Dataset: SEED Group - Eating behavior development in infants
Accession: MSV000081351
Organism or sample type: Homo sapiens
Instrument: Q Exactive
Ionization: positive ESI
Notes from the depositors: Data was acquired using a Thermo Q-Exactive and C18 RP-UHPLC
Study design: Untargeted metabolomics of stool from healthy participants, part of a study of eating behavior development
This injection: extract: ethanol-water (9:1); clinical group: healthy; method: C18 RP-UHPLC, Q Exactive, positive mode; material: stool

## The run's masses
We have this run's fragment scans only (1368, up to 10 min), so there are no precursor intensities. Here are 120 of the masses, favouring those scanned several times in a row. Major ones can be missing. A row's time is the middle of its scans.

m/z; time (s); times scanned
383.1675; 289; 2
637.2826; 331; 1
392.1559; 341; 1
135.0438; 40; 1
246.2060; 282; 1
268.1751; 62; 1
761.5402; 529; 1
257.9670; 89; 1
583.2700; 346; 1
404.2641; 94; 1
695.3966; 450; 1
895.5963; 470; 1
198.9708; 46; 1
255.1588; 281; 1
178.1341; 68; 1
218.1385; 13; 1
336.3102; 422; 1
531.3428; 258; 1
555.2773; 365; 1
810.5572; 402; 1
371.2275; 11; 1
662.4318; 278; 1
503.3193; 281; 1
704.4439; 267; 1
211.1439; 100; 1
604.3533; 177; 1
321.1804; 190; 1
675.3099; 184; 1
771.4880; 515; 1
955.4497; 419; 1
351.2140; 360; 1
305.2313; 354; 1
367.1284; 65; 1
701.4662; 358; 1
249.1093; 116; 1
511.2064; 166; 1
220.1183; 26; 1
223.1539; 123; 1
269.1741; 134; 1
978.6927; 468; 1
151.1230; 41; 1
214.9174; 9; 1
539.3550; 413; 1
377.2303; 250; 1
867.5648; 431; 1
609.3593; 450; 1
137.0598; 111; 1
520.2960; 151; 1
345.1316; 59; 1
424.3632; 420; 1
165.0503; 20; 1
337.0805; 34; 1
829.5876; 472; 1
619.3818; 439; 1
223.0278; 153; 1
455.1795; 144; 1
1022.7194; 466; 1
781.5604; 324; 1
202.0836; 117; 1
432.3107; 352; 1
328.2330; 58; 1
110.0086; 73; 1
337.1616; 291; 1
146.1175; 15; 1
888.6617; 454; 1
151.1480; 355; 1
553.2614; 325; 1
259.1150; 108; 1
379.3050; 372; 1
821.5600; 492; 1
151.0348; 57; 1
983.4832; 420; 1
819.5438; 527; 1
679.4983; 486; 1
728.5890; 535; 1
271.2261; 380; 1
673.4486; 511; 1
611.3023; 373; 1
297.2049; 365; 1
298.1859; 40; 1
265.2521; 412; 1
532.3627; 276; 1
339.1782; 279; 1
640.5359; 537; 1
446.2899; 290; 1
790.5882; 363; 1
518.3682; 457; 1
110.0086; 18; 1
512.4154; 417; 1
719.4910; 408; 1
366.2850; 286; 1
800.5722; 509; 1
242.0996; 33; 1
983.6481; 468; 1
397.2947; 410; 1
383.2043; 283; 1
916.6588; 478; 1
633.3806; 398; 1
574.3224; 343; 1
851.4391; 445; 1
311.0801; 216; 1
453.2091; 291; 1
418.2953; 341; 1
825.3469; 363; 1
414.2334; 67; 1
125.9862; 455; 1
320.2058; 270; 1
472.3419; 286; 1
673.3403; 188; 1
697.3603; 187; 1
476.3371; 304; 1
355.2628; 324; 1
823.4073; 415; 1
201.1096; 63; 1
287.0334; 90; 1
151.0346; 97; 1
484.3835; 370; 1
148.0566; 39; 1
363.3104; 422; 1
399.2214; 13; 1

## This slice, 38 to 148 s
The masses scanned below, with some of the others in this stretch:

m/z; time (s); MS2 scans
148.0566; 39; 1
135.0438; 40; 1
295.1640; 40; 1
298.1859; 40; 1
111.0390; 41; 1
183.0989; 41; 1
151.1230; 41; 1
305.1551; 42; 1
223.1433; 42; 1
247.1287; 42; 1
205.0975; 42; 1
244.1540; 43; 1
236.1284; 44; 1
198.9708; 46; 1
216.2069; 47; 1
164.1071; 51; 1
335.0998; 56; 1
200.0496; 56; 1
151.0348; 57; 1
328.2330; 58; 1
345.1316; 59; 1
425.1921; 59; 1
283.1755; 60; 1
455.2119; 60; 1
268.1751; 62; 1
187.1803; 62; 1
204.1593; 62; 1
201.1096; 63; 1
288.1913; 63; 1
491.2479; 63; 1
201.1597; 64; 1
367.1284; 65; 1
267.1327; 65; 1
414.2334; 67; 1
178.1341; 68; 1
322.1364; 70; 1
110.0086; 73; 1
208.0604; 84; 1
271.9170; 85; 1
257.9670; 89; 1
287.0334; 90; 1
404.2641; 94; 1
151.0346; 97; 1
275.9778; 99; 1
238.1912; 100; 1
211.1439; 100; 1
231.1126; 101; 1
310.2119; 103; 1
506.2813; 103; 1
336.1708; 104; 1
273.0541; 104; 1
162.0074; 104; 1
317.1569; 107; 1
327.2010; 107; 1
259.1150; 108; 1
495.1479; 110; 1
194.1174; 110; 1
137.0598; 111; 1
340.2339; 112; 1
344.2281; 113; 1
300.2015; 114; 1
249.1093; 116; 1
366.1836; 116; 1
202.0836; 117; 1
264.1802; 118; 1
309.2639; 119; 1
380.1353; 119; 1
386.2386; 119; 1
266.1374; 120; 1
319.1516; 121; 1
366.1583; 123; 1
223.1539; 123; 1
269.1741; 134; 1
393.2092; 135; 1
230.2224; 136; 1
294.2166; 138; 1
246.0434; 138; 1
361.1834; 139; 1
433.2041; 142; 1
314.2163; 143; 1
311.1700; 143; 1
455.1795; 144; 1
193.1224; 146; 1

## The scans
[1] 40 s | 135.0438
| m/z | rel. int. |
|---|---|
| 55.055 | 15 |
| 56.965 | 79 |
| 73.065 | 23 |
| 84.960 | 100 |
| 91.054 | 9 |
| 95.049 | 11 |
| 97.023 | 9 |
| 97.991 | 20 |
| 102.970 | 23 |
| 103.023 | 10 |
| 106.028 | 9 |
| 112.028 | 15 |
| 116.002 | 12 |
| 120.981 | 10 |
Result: Ion formula probably C8H7O2+. This scan alone may not settle the call. Much of the strong signal is not assigned to this ion.

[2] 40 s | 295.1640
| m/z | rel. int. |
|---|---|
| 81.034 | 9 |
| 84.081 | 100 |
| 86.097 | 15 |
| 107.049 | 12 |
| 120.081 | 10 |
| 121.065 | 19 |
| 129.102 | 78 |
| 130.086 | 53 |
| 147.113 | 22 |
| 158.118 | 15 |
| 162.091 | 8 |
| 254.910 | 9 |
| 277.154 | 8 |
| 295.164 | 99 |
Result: Peaks explained: 147.113 C6H15N2O2+, 130.086 C6H12NO2+, 129.102 C6H13N2O+, 84.081 C5H10N+. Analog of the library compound (NCCCCC(NC(=O)Cc1ccccc1)C(=O)O); mass difference +30.0106, +CH2O. Ion C15H23N2O4+, neutral C15H22N2O4. Treat the relationship as a lead only.

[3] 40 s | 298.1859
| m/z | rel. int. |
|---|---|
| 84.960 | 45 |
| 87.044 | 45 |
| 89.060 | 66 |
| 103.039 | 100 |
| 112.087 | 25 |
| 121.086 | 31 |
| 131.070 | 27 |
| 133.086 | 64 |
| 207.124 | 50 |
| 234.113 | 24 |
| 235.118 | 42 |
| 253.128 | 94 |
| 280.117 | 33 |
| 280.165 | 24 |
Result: Fragments: 253.128 C10H21O7+, 103.039 C4H7O3+. Ion formula probably C12H28NO7+. Confidence 0.81.

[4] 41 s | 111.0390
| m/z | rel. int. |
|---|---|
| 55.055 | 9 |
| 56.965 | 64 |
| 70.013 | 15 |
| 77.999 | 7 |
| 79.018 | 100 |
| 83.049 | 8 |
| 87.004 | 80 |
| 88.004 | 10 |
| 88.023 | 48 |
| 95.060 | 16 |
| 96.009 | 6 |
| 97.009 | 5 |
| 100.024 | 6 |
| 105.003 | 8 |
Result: No annotation.

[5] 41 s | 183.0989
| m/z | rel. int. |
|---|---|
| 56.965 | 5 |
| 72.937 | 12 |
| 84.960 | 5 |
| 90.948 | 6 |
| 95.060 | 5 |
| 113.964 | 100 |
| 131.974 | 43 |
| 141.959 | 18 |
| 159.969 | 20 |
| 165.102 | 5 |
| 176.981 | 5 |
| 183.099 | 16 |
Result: Likely inorganic or metal-containing ion. Confidence 0.80.

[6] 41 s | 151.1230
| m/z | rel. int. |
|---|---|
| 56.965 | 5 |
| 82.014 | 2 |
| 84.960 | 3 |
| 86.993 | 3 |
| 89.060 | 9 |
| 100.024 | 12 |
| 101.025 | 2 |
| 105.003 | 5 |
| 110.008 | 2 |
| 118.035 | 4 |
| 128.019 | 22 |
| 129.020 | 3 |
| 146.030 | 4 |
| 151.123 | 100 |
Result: Ion formula probably C9H15N2+. This scan alone may not settle the call.

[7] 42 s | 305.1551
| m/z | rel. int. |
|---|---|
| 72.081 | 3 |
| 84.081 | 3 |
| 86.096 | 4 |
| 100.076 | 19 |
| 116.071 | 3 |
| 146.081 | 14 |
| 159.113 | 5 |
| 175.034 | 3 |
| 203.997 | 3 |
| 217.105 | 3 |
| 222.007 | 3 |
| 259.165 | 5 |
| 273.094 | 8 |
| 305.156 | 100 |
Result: Fragments with one fitting formula: 159.113 C7H15N2O2+, 100.076 C5H10NO+, 86.096 C5H12N+, 84.081 C5H10N+, 72.081 C4H10N+. Often a marker: 86.096 (leucine or isoleucine immonium), 84.081 (lysine or pipecolate immonium); isomers are possible.

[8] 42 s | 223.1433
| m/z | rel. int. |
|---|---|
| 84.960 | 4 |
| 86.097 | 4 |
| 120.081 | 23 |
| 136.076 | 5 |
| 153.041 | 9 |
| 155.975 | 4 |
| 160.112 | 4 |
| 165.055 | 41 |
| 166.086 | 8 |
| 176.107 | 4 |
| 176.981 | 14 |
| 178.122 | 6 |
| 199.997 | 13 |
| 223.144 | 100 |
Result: The ion is C12H19N2O2+. This scan alone may not settle the call.

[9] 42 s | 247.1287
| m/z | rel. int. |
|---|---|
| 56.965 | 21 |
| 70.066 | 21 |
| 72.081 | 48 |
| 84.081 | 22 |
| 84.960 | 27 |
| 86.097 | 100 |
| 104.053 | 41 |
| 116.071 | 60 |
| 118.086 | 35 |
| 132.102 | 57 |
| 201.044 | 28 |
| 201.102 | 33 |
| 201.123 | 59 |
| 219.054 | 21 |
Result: Likely formula C10H18N2O5 ([M+H]+, ion C10H19N2O5+). Confidence 0.71.
Candidates for C10H18N2O5 [M+H]+, with the chance of each:
Asp-Ile, CCC(C)C(NC(=O)C(N)CC(=O)O)C(=O)O 6%
beta-Aspartylleucine, CC(C)CC(NC(=O)CC(N)C(=O)O)C(=O)O 5%
beta-Asp-Ile, CCC(C)C(NC(=O)CC(N)C(=O)O)C(=O)O 4%
aspartylleucine, CC(C)CC(NC(=O)C(N)CC(=O)O)C(=O)O 3%
other 82%

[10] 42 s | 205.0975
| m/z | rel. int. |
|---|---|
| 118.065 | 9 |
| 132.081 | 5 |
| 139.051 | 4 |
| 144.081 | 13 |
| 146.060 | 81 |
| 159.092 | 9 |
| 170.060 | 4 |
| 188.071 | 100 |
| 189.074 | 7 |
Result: The precursor loses H3N (ammonia) to 188.071. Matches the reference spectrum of Tryptophan. Formula C11H12N2O2, ion [M+H]+, structure c1[nH]c2ccccc2c1CC(N)C(=O)O. Alternative with the same formula: O=C(O)CNCc1c[nH]c2ccccc12.

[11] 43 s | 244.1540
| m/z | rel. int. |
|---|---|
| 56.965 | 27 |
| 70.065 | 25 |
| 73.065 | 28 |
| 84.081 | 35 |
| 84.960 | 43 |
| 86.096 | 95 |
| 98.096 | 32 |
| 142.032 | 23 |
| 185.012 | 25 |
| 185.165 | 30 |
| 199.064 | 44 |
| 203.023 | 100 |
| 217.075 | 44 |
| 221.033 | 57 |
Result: Assigned ions: 98.096 C6H12N+, 86.096 C5H12N+, 84.081 C5H10N+. Ion formula probably C12H22NO4+.

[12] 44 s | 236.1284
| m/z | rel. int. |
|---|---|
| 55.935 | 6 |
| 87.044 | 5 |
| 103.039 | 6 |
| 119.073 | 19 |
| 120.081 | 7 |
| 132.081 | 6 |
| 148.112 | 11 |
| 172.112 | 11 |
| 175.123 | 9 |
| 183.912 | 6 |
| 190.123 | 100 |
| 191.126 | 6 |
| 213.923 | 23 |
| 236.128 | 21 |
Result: Likely formula C13H17NO3 ([M+H]+, ion C13H18NO3+). Confidence 0.99. Class: Carboxylic acids and derivatives.
Candidates for C13H17NO3 [M+H]+, with the chance of each:
CC(=O)C(C)NC(Cc1ccccc1)C(=O)O (in silico) 11%
other 89%

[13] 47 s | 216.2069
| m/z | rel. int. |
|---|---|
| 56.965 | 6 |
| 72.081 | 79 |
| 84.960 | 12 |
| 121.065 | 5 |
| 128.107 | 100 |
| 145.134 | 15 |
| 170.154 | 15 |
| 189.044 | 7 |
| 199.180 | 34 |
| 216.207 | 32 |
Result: Fragment formulas: 199.180 C11H23N2O+, 128.107 C7H14NO+, 72.081 C4H10N+. Likely formula C11H25N3O ([M+H]+, ion C11H26N3O+). Confidence 0.97. Class: Carboximidic acids and derivatives.
Candidates for C11H25N3O [M+H]+, with the chance of each:
CCCC(=O)NCCCNCCCCN (in silico) 11%
N-[3-(4-aminobutylamino)propyl]-2-methylpropanamide, CC(C)C(=O)NCCCNCCCCN (in silico) 4%
other 85%

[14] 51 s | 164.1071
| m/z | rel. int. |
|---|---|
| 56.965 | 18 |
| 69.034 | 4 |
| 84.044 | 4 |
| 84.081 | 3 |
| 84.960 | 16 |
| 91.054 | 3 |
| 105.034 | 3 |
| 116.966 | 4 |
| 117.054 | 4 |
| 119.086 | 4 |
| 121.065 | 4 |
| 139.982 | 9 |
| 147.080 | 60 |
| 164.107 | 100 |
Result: Fragment formulas: 147.080 C10H11O+, 119.086 C9H11+, 84.044 C4H6NO+. The ion is C10H14NO+. Confidence 0.94.

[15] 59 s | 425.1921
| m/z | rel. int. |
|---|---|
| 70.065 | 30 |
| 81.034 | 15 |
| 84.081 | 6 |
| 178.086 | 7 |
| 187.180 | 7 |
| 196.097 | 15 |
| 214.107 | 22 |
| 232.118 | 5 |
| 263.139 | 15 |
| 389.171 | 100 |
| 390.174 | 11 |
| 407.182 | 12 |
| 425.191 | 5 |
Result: Fragments: 389.171 C20H25N2O6+, 263.139 C14H19N2O3+, 214.107 C10H16NO4+, 70.065 C4H8N+. Likely formula C20H28N2O8 ([M+H]+, ion C20H29N2O8+). Confidence 1.00.
Candidates for C20H28N2O8 [M+H]+, with the chance of each:
O=C(O)C(Cc1ccccc1)NC(=O)C1CCCN1CC(=O)C(O)C(O)C(O)CO (in silico) 10%
O=C(O)C(Cc1ccccc1)NC(=O)C1CCCN1CC1(O)OC(CO)C(O)C1O (in silico) 9%
other 81%

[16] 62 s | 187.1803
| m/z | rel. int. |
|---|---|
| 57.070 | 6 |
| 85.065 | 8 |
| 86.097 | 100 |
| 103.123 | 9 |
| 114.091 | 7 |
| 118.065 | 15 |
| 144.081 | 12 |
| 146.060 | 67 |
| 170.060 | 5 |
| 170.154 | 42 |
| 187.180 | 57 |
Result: Fragments: 170.154 C10H20NO+, 103.123 C5H15N2+, 86.097 C5H12N+. Likely formula C10H22N2O ([M+H]+, ion C10H23N2O+). Confidence 0.99.
Candidates for C10H22N2O [M+H]+, with the chance of each:
C5:0 Cadaverine, CCCCC(=O)NCCCCCN (in silico) 8%
N-(5-aminopentyl)-3-methylbutanamide, CC(C)CC(=O)NCCCCCN (in silico) 4%
other 88%

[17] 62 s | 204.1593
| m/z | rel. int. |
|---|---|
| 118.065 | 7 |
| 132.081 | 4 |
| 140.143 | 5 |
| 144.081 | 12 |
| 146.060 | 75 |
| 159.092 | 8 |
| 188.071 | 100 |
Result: The ion is C10H22NO3+. This scan alone may not settle the call. Much of the strong signal is not assigned to this ion.

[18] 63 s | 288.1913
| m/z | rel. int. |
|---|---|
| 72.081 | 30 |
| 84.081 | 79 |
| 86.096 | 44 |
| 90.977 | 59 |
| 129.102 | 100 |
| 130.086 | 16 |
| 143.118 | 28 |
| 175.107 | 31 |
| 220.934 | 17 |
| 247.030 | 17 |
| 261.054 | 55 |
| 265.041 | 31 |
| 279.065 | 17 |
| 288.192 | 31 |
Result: Fragments: 129.102 C6H13N2O+, 86.096 C5H12N+, 84.081 C5H10N+. The ion is C13H26N3O4+. Confidence 0.98.
Candidates for C13H25N3O4 [M+H]+, with the chance of each:
Gly-Val-Ile, CCC(C)C(NC(=O)C(NC(=O)CN)C(C)C)C(=O)O 14%
Gly-Val-Leu, CC(C)CC(NC(=O)C(NC(=O)CN)C(C)C)C(=O)O 8%
Gly-Ile-Val, CCC(C)C(NC(=O)CN)C(=O)NC(C(=O)O)C(C)C 6%
other 72%

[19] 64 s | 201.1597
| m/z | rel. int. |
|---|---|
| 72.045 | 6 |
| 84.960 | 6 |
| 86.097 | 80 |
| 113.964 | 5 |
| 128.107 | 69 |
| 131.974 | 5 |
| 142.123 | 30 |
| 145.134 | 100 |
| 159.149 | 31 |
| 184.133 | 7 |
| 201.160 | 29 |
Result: Neutral losses: H3N (ammonia) to 184.133, C2H2O (ketene) to 159.149. [M+H]+ of C10H20N2O2; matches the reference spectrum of CCC(=O)NCCCCCNC(C)=O.

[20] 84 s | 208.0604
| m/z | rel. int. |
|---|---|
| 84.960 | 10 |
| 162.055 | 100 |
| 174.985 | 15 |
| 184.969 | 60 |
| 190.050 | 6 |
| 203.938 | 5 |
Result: Peaks explained: 190.050 C10H8NO3+, 162.055 C9H8NO2+. Likely formula C10H9NO4 ([M+H]+, ion C10H10NO4+). Confidence 0.95.
Candidates for C10H9NO4 [M+H]+, with the chance of each:
2-(6-hydroxy-2-oxo-1,3-dihydroindol-3-yl)acetic acid, O=C(O)CC1C(=O)Nc2cc(O)ccc21 15%
2-(5-hydroxy-2-oxo-1,3-dihydroindol-3-yl)acetic acid, O=C(O)CC1C(=O)Nc2ccc(O)cc21 (in silico) 7%
2-(7-hydroxy-2-oxo-1,3-dihydroindol-3-yl)acetic acid, O=C(O)CC1C(=O)Nc2c(O)cccc21 4%
other 74%

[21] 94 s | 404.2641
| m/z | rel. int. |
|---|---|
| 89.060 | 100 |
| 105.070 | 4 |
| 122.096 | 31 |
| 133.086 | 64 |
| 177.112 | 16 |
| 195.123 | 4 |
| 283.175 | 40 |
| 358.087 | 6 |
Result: Candidate ion formulas, none certain: C20H38NO7+, score 0.72. Assuming C20H38NO7+: fragment formulas: 283.175 C12H27O7+, 177.112 C8H17O4+, 89.060 C4H9O2+.

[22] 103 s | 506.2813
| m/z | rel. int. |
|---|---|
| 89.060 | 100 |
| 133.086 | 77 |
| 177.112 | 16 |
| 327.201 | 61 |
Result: Fragment formulas: 327.201 C14H31O8+, 177.112 C8H17O4+, 89.060 C4H9O2+. Likely formula C20H40O13 ([M+NH4]+, ion C20H44NO13+). Confidence 0.96.
Candidates for C20H40O13 [M+NH4]+, with the chance of each:
OCCOCCOCCOCCOCCOCCOCCOC1OC(CO)C(O)C(O)C1O (in silico) 20%
other 80%

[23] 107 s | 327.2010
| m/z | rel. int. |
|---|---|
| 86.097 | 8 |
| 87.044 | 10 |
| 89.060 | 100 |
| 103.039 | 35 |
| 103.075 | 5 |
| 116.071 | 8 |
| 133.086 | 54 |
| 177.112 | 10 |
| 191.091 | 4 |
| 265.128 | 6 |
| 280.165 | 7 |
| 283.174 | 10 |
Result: Fragments: 283.174 C12H27O7+, 177.112 C8H17O4+, 103.039 C4H7O3+, 89.060 C4H9O2+. [M+H]+ of C14H30O8: heptaethylene glycol, OCCOCCOCCOCCOCCOCCOCCO. Confidence 0.93. Class: Organooxygen compounds.
Candidates for C14H30O8 [M+H]+, with the chance of each:
heptaethylene glycol, OCCOCCOCCOCCOCCOCCOCCO 93%
other 7%

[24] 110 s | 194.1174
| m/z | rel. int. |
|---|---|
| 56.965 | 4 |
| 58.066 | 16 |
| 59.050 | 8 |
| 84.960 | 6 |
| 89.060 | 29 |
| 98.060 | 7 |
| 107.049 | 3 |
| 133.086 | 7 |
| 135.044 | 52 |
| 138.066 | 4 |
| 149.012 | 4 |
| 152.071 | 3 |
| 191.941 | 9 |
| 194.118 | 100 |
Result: Assigned ions: 135.044 C8H7O2+, 98.060 C5H8NO+, 59.050 C3H7O+, 58.066 C3H8N+. The ion is C11H16NO2+. Confidence 0.99.
Candidates for C11H16NO2 [M]+, with the chance of each:
(4-carboxyphenyl)methyl-trimethylazanium, C[N+](C)(C)Cc1ccc(C(=O)O)cc1 26%
other 74%

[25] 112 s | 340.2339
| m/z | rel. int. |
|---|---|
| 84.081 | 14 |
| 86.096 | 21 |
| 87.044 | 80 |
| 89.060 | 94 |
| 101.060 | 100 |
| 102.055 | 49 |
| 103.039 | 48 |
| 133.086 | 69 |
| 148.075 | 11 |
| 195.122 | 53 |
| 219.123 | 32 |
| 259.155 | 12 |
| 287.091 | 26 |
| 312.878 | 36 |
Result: Fragments: 101.060 C5H9O2+, 89.060 C4H9O2+. The ion is C15H34NO7+. Confidence 0.95.

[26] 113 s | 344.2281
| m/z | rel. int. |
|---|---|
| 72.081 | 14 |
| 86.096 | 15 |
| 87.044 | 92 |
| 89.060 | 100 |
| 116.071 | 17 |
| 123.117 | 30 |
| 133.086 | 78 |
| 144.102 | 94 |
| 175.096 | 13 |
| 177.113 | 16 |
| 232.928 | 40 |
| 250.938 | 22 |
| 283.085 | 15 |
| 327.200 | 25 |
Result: Peaks explained: 89.060 C4H9O2+, 87.044 C4H7O2+. The ion is C14H34NO8+. Confidence 0.99.

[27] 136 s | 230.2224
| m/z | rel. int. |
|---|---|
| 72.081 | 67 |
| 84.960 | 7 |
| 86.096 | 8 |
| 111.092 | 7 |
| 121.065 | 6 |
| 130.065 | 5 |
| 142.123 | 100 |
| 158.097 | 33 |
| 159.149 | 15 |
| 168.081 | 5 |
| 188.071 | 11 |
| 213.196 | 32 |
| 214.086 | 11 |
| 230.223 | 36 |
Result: Peaks explained: 213.196 C12H25N2O+, 142.123 C8H16NO+, 72.081 C4H10N+. Likely formula C12H27N3O ([M+H]+, ion C12H28N3O+). Confidence 0.97. Class: Carboximidic acids and derivatives.

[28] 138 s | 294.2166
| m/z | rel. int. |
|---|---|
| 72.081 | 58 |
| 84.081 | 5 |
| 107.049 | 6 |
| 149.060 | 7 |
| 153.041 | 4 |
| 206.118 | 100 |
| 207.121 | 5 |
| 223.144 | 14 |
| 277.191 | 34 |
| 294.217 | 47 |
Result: Assigned product ions: 277.191 C16H25N2O2+, 206.118 C12H16NO2+, 72.081 C4H10N+. Level 3: related to the [M+H]+ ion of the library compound, NCCCCNCCCNC(=O)C=Cc1ccccc1, with +H2O (+18.0106 Da). Ion formula C16H28N3O2+. Most simply water added: a hydrated form, or a less dehydrated ion of the same compound, position undetermined. The link is tentative.

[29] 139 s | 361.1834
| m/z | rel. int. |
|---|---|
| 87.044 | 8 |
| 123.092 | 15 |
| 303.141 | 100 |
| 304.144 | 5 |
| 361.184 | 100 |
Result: Likely formula C15H30O8 ([M+Na]+, ion C15H30NaO8+). Another ion of the same compound would help confirm this. Confidence 0.91.

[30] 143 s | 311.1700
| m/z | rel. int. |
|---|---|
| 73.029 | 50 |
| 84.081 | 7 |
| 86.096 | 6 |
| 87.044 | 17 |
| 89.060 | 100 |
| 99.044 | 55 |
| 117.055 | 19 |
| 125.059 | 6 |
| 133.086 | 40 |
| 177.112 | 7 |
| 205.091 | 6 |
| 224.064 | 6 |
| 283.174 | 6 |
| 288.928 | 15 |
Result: Likely formula C13H26O8 ([M+H]+, ion C13H27O8+). Confidence 0.91.
Candidates for C13H26O8 [M+H]+, with the chance of each:
O=COCCOCCOCCOCCOCCOCCO 19%
other 81%

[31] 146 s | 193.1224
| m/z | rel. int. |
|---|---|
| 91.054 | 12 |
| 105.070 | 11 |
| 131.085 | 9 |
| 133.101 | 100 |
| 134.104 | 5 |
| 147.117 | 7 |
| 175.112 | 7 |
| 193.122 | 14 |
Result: Peaks explained: 147.117 C11H15+, 131.085 C10H11+, 105.070 C8H9+, 91.054 C7H7+. The ion is C12H17O2+. Confidence 1.00.
Candidates for C12H16O2 [M+H]+, with the chance of each:
CC(=O)OC1CC2CC1C1CC=CC21 22%
C=C(C)C1C=CC2(C)OC(=O)CC2C1 6%
other 72%

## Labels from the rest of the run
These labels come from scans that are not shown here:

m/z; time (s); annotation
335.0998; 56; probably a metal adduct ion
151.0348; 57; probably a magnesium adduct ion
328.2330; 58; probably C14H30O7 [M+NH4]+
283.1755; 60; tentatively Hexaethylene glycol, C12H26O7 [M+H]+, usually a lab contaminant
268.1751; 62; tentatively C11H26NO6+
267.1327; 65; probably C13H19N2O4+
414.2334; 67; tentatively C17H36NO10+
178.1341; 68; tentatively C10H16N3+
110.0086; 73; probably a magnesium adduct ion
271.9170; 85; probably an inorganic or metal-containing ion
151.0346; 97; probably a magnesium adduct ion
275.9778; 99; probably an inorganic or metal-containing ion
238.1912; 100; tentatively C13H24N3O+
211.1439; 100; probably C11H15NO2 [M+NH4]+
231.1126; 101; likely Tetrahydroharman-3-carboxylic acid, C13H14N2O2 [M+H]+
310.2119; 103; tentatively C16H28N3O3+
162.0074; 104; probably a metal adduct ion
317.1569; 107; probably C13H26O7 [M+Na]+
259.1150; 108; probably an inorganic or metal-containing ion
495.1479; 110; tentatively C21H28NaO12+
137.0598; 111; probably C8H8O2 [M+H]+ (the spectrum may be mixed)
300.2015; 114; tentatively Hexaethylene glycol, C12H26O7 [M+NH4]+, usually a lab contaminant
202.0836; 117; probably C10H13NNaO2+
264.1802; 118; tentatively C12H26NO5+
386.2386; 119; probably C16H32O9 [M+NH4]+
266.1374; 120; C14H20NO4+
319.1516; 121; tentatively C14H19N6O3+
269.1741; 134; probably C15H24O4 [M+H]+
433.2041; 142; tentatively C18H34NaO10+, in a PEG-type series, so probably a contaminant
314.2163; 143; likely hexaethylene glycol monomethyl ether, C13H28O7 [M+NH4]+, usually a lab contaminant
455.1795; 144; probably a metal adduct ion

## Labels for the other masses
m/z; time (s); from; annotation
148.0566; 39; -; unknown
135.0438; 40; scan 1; tentatively C8H7O2+ (the spectrum may be mixed)
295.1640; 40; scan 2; C15H23N2O4+
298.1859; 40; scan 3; tentatively C12H28NO7+
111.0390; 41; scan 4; unknown
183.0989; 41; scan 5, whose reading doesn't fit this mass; unknown
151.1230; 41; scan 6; tentatively C9H15N2+
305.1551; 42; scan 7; unknown
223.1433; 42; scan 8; probably C12H19N2O2+
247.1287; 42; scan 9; probably C10H18N2O5 [M+H]+
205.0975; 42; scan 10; putatively Tryptophan or an isomer, C11H12N2O2 [M+H]+
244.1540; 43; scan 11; tentatively C12H22NO4+
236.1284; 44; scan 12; probably C13H17NO3 [M+H]+
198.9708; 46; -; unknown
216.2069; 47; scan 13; probably C11H25N3O [M+H]+
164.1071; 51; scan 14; C10H14NO+
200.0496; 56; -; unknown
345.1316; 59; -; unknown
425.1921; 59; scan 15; probably C20H28N2O8 [M+H]+
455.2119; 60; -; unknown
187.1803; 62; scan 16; probably C10H22N2O [M+H]+
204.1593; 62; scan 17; probably C10H22NO3+ (the spectrum may be mixed)
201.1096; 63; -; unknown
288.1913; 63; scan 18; C13H26N3O4+
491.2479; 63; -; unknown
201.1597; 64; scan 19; putatively CCC(=O)NCCCCCNC(C)=O, C10H20N2O2 [M+H]+
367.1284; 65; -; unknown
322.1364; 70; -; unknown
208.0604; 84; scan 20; probably C10H9NO4 [M+H]+
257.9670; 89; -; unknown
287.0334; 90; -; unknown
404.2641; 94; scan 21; unknown
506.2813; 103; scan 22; probably C20H40O13 [M+NH4]+
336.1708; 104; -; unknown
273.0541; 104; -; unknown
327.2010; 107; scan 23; heptaethylene glycol, C14H30O8 [M+H]+, usually a lab contaminant
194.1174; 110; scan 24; C11H16NO2+
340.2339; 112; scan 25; C15H34NO7+
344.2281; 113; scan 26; C14H34NO8+
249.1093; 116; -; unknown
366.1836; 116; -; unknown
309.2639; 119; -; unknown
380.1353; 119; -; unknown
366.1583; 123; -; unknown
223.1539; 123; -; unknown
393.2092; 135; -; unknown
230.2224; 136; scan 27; probably C12H27N3O [M+H]+
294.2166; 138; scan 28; C16H28N3O2+
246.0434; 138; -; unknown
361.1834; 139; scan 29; probably C15H30O8 [M+Na]+
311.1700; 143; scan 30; probably C13H26O8 [M+H]+
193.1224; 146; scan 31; C12H17O2+